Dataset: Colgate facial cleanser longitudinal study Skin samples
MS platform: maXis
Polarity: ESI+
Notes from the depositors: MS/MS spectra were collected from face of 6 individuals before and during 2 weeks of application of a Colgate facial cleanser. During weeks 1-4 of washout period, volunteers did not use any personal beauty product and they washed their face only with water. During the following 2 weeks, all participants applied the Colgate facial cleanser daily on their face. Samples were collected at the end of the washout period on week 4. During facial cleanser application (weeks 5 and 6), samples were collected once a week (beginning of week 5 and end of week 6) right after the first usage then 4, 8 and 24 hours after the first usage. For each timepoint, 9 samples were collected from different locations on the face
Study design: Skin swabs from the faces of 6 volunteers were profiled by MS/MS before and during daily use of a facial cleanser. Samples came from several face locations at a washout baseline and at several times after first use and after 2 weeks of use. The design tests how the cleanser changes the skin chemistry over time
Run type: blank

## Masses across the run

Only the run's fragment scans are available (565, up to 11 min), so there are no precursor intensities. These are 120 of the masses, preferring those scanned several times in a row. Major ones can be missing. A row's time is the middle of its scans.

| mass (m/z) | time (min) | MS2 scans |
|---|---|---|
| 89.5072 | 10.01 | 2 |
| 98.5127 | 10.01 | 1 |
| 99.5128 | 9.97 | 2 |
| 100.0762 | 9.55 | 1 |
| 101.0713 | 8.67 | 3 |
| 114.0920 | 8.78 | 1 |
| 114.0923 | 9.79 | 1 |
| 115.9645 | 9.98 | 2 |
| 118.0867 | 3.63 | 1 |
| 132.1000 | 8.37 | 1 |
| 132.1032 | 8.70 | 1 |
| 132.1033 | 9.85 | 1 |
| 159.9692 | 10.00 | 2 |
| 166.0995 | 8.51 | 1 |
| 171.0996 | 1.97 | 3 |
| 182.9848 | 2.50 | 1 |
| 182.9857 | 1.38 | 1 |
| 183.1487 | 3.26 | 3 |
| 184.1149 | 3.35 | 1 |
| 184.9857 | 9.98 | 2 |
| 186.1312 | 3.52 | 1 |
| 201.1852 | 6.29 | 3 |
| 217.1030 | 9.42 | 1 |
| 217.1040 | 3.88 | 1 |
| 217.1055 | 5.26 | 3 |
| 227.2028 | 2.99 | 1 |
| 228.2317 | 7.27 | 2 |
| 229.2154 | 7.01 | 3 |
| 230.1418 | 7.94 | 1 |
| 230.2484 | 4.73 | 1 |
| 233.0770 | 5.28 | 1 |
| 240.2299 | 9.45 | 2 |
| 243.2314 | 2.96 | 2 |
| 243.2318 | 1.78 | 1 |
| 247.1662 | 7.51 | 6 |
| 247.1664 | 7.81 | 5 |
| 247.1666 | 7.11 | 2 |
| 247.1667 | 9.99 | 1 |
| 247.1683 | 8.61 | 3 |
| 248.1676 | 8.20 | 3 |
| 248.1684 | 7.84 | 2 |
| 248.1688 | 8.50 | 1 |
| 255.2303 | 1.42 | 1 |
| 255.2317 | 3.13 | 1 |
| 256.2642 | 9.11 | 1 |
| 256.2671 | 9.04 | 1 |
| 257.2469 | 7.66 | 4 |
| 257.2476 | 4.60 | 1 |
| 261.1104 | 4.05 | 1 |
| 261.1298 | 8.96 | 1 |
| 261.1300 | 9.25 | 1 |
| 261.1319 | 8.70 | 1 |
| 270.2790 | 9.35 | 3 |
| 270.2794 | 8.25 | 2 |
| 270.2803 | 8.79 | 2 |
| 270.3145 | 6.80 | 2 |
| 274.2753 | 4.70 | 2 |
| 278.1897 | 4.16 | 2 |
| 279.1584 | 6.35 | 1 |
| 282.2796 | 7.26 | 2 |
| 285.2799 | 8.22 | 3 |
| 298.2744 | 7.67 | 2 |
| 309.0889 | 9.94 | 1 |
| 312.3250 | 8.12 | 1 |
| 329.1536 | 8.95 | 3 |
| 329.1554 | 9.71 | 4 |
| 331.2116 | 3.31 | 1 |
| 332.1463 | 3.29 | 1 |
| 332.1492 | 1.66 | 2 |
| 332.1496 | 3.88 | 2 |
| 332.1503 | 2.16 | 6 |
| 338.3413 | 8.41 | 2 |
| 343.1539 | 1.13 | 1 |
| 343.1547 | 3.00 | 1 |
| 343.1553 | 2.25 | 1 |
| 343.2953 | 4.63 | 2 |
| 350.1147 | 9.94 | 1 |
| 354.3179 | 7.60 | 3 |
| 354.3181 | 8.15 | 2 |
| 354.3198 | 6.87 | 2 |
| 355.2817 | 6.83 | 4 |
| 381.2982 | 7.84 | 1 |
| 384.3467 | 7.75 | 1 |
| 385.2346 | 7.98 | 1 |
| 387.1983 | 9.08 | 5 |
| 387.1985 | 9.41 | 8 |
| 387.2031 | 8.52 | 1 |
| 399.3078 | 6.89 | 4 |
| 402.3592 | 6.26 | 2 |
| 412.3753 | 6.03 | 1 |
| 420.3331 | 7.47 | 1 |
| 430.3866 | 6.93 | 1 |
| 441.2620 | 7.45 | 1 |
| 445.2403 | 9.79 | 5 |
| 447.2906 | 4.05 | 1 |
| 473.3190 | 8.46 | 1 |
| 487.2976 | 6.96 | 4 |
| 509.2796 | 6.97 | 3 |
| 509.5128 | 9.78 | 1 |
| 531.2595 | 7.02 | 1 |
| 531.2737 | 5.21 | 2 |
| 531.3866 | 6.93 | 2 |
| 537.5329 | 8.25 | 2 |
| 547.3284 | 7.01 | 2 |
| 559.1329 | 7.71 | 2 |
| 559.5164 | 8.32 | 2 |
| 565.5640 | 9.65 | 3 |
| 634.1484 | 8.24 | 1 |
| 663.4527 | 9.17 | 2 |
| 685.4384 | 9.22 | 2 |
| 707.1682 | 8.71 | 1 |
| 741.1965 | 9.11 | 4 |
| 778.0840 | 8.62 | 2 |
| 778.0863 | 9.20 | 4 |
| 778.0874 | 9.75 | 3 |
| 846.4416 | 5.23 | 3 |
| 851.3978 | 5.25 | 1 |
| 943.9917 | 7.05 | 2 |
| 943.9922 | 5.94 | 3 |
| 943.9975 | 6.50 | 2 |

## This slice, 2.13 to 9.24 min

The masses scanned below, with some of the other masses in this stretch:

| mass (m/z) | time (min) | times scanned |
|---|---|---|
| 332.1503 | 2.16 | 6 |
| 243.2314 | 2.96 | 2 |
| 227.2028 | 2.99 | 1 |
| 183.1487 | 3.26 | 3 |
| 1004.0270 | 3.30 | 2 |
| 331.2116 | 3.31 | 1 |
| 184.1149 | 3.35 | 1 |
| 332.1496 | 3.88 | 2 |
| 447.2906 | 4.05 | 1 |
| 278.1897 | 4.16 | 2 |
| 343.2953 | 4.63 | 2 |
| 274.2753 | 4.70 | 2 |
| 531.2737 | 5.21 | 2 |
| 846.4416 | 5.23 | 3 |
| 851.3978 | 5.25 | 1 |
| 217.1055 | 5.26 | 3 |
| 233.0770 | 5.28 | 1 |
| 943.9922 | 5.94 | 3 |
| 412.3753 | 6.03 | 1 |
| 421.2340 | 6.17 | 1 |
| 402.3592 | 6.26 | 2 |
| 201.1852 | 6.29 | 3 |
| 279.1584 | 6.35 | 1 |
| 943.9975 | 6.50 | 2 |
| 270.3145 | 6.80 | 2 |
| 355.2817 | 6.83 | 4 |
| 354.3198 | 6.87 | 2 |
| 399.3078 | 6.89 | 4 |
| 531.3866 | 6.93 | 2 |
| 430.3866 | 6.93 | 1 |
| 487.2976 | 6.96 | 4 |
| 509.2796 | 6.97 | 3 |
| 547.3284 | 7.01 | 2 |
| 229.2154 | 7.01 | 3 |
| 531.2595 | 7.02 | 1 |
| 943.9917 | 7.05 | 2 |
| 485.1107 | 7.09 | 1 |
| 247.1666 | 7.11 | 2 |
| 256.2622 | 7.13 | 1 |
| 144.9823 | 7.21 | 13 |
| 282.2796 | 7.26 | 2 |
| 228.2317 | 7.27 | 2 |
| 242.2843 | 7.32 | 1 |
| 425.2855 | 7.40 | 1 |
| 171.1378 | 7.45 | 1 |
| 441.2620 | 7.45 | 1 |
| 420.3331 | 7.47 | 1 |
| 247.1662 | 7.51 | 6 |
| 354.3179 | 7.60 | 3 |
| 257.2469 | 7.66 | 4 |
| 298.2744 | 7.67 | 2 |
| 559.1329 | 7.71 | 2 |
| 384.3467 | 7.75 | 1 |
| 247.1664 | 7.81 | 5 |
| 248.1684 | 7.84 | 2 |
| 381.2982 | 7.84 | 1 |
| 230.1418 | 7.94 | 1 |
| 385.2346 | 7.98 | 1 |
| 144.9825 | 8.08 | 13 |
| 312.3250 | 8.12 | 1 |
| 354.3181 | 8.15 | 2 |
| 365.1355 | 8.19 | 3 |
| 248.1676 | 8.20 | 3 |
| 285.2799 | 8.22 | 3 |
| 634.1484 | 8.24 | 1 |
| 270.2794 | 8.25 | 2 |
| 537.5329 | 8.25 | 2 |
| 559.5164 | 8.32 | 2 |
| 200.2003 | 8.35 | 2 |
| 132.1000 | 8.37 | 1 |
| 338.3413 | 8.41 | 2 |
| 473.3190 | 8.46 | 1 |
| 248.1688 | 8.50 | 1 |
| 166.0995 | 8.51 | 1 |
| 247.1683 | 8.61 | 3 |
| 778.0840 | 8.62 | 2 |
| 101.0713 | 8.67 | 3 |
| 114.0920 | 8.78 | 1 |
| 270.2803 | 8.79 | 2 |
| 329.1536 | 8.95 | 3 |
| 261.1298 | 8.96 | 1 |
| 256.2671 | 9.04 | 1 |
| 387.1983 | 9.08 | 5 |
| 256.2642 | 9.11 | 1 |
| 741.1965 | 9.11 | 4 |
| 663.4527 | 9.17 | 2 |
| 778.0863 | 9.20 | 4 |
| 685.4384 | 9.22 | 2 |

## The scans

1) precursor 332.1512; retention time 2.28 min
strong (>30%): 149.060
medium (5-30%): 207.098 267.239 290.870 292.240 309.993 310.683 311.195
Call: Ion formula probably C18H22NO5+. A better scan would help confirm this.
Peak assignments:
  149.060 C9H9O2+ (C9H13NO3 lost)
Ranked candidates for C18H18O5 [M+NH4]+:
  Diethylene glycol dibenzoate, O=C(OCCOCCOC(=O)c1ccccc1)c1ccccc1 (0.29)
  other (0.71)

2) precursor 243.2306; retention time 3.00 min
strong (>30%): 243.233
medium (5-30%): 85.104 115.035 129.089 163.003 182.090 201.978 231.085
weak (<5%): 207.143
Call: Ion formula probably C15H31O2+. A better scan would help confirm this.

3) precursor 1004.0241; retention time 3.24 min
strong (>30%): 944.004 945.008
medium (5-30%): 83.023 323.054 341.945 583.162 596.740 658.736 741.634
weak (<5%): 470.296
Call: Losses from the precursor: C2H4O2 to 944.004. By mass alone: 83.023 C3H3N2O+.

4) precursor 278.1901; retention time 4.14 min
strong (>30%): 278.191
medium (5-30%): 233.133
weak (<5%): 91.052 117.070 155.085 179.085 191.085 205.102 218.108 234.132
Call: The ion is C20H24N+.
Peak assignments:
  117.070 C9H9+ (C11H15N lost)
  155.085 C12H11+ (C8H13N lost)
  179.085 C14H11+ (C6H13N lost)
  191.085 C15H11+ (C5H13N lost)
  205.102 C16H13+ (C4H11N lost)
  233.133 C18H17+ (C2H7N lost)
  278.191 precursor

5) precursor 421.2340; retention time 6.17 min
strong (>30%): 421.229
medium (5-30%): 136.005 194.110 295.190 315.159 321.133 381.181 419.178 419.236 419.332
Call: The ion is C18H39NaO7P+. A better scan would help confirm this.

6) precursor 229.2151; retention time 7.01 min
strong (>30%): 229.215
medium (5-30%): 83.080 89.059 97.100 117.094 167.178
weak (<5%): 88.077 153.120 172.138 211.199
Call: Ion formula probably C14H29O2+.

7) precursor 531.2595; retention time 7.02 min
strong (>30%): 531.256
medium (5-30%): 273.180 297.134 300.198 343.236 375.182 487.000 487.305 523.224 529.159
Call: C33H34F3N2O+ fits the precursor's mass; [M+H]+ of C33H33F3N2O. Structure not assigned.
Peak assignments:
  273.180 C16H24F3+
  375.182 C27H23N2+ (C6H11F3O lost)
  531.256 precursor

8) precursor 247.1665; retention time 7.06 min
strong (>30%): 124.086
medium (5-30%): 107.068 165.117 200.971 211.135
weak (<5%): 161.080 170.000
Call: The ion is C12H19N6+. A better scan would help confirm this.
Peak assignments:
  124.086 C6H10N3+ (C6H9N3 lost)

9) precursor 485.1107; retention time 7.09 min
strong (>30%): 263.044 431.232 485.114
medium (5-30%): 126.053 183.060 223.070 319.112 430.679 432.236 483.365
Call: Ion formula probably C23H21F3N2NaO3S+. Another ion of the same compound would help confirm this.

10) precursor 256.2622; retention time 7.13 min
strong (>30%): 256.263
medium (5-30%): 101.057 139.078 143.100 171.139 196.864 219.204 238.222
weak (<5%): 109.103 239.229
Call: Ion formula probably C16H34NO+. A better scan would help confirm this.

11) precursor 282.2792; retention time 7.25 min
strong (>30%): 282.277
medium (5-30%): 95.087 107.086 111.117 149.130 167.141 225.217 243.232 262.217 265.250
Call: The ion is C18H36NO+.

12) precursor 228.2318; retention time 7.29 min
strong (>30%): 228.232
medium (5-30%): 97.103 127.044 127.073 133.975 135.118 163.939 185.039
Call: Ion formula probably C14H30NO+.

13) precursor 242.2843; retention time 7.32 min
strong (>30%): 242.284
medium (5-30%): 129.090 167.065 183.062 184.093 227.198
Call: Ion formula probably C16H36N+.

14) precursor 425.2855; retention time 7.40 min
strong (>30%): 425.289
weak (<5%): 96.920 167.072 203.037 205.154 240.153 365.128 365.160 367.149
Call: Ion formula probably C22H42NaO6+. Another ion of the same compound would help confirm this.

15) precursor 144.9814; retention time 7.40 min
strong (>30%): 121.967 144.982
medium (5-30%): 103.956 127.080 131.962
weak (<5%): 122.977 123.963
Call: Likely inorganic or metal-containing ion.

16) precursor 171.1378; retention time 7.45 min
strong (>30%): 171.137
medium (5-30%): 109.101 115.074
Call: Likely formula C10H18O2 ([M+H]+, ion C10H19O2+). A better scan would help confirm this.
Peak assignments:
  109.101 C8H13+ (C2H6O2 lost)
  115.074 C6H11O2+ (C4H8 lost)
  171.137 precursor
Ranked candidates for C10H18O2 [M+H]+:
  2-Methylbutyl 3-methyl-2-butenoate, CCC(C)COC(=O)C=C(C)C (0.05)
  CC1CCOC2(C1)CC(C)CO2 (in silico) (0.03)
  other (0.92)

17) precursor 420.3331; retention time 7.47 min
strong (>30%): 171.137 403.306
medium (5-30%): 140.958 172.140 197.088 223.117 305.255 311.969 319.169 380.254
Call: Likely Triethylene glycol bis(2-ethylhexanoate), CCCCC(CC)C(=O)OCCOCCOCCOC(=O)C(CC)CCCC (C22H42O6, [M+NH4]+).
Peak assignments:
  171.137 C10H19O2+
  223.117 C9H19O6+ (C13H27N lost)
  403.306 C22H43O6+ (NH3 lost)
Ranked candidates for C22H42O6 [M+NH4]+:
  Triethylene glycol bis(2-ethylhexanoate), CCCCC(CC)C(=O)OCCOCCOCCOC(=O)C(CC)CCCC (0.72)
  other (0.28)

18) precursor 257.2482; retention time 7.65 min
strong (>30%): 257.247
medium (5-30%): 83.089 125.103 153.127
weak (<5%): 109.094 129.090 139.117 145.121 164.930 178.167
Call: The ion is C16H33O2+. A better scan would help confirm this.

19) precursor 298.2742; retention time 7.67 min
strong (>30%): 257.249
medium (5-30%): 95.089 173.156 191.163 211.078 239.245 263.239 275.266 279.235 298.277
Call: The ion is C18H36NO2+.
Peak assignments:
  257.249 C16H33O2+ (C2H3N lost)
  298.277 precursor

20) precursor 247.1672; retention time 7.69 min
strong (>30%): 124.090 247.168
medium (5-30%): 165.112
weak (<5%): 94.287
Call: Ion formula probably C12H19N6+. A better scan would help confirm this.

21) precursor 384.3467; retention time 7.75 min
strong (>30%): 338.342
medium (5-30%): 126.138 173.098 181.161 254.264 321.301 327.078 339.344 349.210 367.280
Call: The ion is C23H46NO3+.
Peak assignments:
  338.342 C22H44NO+ (CH2O2 lost)

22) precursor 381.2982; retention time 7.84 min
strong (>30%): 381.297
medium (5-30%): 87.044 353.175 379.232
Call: The ion is C21H42NaO4+. Another ion of the same compound would help confirm this.

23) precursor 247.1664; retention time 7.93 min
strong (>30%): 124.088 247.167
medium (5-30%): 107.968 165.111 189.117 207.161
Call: The ion is C12H19N6+. A better scan would help confirm this.

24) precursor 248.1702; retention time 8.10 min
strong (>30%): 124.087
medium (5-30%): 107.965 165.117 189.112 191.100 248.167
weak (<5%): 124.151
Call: Ion formula probably C12H19N6+. What was isolated is the M+1 isotope of that ion.

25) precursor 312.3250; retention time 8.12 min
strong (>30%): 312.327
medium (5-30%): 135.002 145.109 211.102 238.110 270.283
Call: Ion formula probably C20H42NO+.

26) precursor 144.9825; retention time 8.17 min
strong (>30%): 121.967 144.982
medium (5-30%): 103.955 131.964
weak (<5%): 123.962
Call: Ion formula probably C5H2N2NaS+. A better scan would help confirm this.

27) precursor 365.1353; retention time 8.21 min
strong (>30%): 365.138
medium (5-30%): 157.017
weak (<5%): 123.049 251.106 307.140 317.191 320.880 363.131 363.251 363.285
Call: Ion formula probably C20H22NaO5+. A better scan would help confirm this.

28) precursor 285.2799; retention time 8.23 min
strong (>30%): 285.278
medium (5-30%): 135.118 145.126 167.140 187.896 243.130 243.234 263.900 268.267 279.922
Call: Ion formula probably C18H37O2+. A better scan would help confirm this.

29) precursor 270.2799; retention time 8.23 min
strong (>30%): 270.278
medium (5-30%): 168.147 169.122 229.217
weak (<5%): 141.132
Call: Ion formula probably C17H36NO+. A better scan would help confirm this.

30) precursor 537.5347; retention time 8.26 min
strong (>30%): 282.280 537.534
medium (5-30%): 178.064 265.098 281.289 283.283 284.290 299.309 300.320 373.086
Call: Tentatively N-[2-(hexadecanoylamino)ethyl]hexadecanamide, CCCCCCCCCCCCCCCC(=O)NCCNC(=O)CCCCCCCCCCCCCCC or a related isomer (C34H68N2O2, [M+H]+). A better scan would help confirm this.
Peak assignments:
  282.280 C18H36NO+
  537.534 precursor

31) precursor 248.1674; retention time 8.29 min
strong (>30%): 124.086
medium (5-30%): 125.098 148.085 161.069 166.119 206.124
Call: Ion formula probably C12H19N6+. What was isolated is the M+1 isotope of that ion.

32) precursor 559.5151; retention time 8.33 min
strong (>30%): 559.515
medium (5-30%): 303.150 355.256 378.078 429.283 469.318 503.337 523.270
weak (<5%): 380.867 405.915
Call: Elutes with scan 30, and together they fit one molecule, C34H68N2O2, as [M+H]+ there and [M+Na]+ here. So this ion is probably C34H68N2NaO2+.

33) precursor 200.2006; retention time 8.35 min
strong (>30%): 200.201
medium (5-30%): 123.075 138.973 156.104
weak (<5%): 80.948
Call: The ion is C12H26NO+.

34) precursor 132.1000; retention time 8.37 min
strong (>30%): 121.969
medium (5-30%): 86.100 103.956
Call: Ion formula probably C6H14NO2+. Some main peaks are unassigned, so the spectrum may be mixed.

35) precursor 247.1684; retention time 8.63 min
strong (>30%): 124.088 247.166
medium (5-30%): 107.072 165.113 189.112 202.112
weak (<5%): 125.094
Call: The ion is C12H19N6+.

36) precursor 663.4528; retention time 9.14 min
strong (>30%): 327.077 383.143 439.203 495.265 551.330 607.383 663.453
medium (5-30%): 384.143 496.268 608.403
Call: [M+H]+ of C42H63O4P. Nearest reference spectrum Tris(2,4-di-tert-butylphenyl)phosphate, CC(C)(C)c1ccc(OP(=O)(Oc2ccc(C(C)(C)C)cc2C(C)(C)C)Oc2ccc(C(C)(C)C)cc2C(C)(C)C)c(C(C)(C)C)c1; the fit is partial, so an isomer is as likely.
Peak assignments:
  383.143 C22H24O4P+
  439.203 C26H32O4P+
  495.265 C30H40O4P+ (C12H24 lost)
  551.330 C34H48O4P+ (C8H16 lost)
  663.453 precursor

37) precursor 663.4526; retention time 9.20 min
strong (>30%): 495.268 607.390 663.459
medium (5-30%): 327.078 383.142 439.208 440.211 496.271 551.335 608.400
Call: Level 2: Tris(2,4-di-tert-butylphenyl)phosphate | C42H63O4P | [M+H]+ | CC(C)(C)c1ccc(OP(=O)(Oc2ccc(C(C)(C)C)cc2C(C)(C)C)Oc2ccc(C(C)(C)C)cc2C(C)(C)C)c(C(C)(C)C)c1.
Peak assignments:
  383.142 C22H24O4P+
  495.268 C30H40O4P+ (C12H24 lost)
  607.390 C38H56O4P+ (C4H8 lost)
  663.459 precursor

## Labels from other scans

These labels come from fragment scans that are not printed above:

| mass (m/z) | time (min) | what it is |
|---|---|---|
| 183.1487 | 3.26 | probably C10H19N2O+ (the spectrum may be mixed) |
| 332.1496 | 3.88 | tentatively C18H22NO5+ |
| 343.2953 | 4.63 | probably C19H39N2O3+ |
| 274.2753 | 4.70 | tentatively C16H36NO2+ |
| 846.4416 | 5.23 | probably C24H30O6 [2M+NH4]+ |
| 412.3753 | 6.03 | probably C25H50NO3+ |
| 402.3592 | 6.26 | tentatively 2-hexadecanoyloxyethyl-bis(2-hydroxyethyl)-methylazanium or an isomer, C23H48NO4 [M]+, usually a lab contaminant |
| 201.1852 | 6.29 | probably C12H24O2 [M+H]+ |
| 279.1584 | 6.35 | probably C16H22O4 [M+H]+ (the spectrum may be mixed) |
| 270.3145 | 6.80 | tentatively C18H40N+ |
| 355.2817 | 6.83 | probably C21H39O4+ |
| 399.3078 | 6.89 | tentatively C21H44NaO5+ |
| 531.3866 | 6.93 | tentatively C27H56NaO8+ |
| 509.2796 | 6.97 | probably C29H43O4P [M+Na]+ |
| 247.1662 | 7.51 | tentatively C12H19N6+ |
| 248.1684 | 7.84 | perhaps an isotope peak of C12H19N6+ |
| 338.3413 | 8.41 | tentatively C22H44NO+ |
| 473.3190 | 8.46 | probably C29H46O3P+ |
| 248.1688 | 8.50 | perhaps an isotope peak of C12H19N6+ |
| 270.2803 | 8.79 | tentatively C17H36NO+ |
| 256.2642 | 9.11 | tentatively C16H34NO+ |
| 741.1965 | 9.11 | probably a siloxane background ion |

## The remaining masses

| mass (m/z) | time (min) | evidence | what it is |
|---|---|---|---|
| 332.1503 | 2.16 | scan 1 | tentatively C18H22NO5+ |
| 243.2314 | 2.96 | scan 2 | tentatively C15H31O2+ |
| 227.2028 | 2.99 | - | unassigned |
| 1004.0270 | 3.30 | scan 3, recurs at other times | unassigned (perhaps background, or a peak's tail) |
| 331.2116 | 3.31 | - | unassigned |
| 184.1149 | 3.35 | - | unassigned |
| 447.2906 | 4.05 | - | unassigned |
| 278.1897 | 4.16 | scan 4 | C20H24N+ |
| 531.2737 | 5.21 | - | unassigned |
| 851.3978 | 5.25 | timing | probably [2M+Na]+ of the molecule that gives 846.4416 (C24H30O6) |
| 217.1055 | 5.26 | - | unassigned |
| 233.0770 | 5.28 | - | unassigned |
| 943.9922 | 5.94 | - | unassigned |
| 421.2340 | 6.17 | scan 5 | probably C18H39NaO7P+ |
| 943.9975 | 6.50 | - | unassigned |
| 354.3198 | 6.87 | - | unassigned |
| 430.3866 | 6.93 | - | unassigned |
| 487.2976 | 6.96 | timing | probably [M+H]+ of the molecule that gives 509.2796 (C29H43O4P) |
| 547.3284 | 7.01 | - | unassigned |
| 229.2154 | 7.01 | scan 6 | tentatively C14H29O2+ |
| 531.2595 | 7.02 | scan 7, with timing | probably C33H33F3N2O [M+H]+, though it may just be [M+2Na-H]+ of the molecule that gives 509.2796 (C29H43O4P) |
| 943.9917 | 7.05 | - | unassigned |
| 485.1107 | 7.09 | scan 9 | tentatively C23H21F3N2NaO3S+ |
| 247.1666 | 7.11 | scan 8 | probably C12H19N6+ |
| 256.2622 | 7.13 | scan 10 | tentatively C16H34NO+ |
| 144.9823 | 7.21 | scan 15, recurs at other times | probably an inorganic or metal-containing ion (perhaps background, or a peak's tail) |
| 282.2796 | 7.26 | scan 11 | probably C18H36NO+ |
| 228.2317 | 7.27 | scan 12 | tentatively C14H30NO+ |
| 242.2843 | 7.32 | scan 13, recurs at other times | tentatively C16H36N+ (perhaps background, or a peak's tail) |
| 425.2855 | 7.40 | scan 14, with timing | probably [M+Na]+ of the molecule that gives 420.3331 (likely Triethylene glycol bis(2-ethylhexanoate)), usually a lab contaminant |
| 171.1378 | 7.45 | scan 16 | probably C10H18O2 [M+H]+ |
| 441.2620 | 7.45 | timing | probably [M+K]+ of the molecule that gives 420.3331 (likely Triethylene glycol bis(2-ethylhexanoate)), usually a lab contaminant |
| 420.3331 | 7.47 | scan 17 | likely Triethylene glycol bis(2-ethylhexanoate), C22H42O6 [M+NH4]+, usually a lab contaminant |
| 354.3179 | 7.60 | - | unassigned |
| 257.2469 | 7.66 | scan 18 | probably C16H33O2+ |
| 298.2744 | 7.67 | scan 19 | C18H36NO2+ |
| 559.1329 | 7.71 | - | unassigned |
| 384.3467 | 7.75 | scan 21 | C23H46NO3+ |
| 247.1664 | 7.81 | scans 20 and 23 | tentatively C12H19N6+ |
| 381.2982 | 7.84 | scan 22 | probably C21H42NaO4+ |
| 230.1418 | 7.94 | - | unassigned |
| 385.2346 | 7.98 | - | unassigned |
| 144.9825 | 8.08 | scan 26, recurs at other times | tentatively C5H2N2NaS+ (perhaps background, or a peak's tail) |
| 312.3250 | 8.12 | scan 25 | tentatively C20H42NO+ |
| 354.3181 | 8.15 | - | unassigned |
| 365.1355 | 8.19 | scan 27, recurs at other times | tentatively C20H22NaO5+ (perhaps background, or a peak's tail) |
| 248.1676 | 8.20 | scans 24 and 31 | perhaps an isotope peak of C12H19N6+ |
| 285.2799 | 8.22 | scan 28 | tentatively C18H37O2+ |
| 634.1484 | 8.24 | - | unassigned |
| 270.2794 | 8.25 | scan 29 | tentatively C17H36NO+ |
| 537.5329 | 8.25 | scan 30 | tentatively N-[2-(hexadecanoylamino)ethyl]hexadecanamide or an isomer, C34H68N2O2 [M+H]+, usually a lab contaminant |
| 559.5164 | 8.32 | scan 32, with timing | probably [M+Na]+ of the molecule that gives 537.5329 (tentatively N-[2-(hexadecanoylamino)ethyl]hexadecanamide or an isomer), usually a lab contaminant |
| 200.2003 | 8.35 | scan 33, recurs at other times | probably C12H26NO+ (perhaps background, or a peak's tail) |
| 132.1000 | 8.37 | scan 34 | tentatively C6H14NO2+ (the spectrum may be mixed) |
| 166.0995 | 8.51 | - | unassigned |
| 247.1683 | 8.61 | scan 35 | probably C12H19N6+ |
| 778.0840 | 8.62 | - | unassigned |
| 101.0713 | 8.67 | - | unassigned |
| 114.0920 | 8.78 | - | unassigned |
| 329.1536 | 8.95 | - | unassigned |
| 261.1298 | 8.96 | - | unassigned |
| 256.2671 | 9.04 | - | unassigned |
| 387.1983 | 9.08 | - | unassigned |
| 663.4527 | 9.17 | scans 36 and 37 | putatively Tris(2,4-di-tert-butylphenyl)phosphate, C42H63O4P [M+H]+, usually a lab contaminant |
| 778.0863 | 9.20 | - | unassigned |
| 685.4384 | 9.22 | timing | probably [M+Na]+ of the molecule that gives 663.4527 (putatively Tris(2,4-di-tert-butylphenyl)phosphate), usually a lab contaminant |

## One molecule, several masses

- At 5.23 min, 2 masses probably come from one molecule, C24H30O6: 846.4416 [2M+NH4]+ and 851.3978 [2M+Na]+.
- At 6.97 min, 2 masses probably come from one molecule, C29H43O4P: 509.2796 [M+Na]+ and 487.2976 [M+H]+.
- At 7.47 min, 3 masses probably come from one molecule, likely Triethylene glycol bis(2-ethylhexanoate) (C22H42O6), usually a lab contaminant: 420.3331 [M+NH4]+, 425.2855 [M+Na]+ and 441.2620 [M+K]+.
- At 8.25 min, 2 masses probably come from one molecule, tentatively N-[2-(hexadecanoylamino)ethyl]hexadecanamide or an isomer (C34H68N2O2), usually a lab contaminant: 537.5329 [M+H]+ and 559.5164 [M+Na]+.
- At 9.17 min, 2 masses probably come from one molecule, putatively Tris(2,4-di-tert-butylphenyl)phosphate (C42H63O4P), usually a lab contaminant: 663.4527 [M+H]+ and 685.4384 [M+Na]+.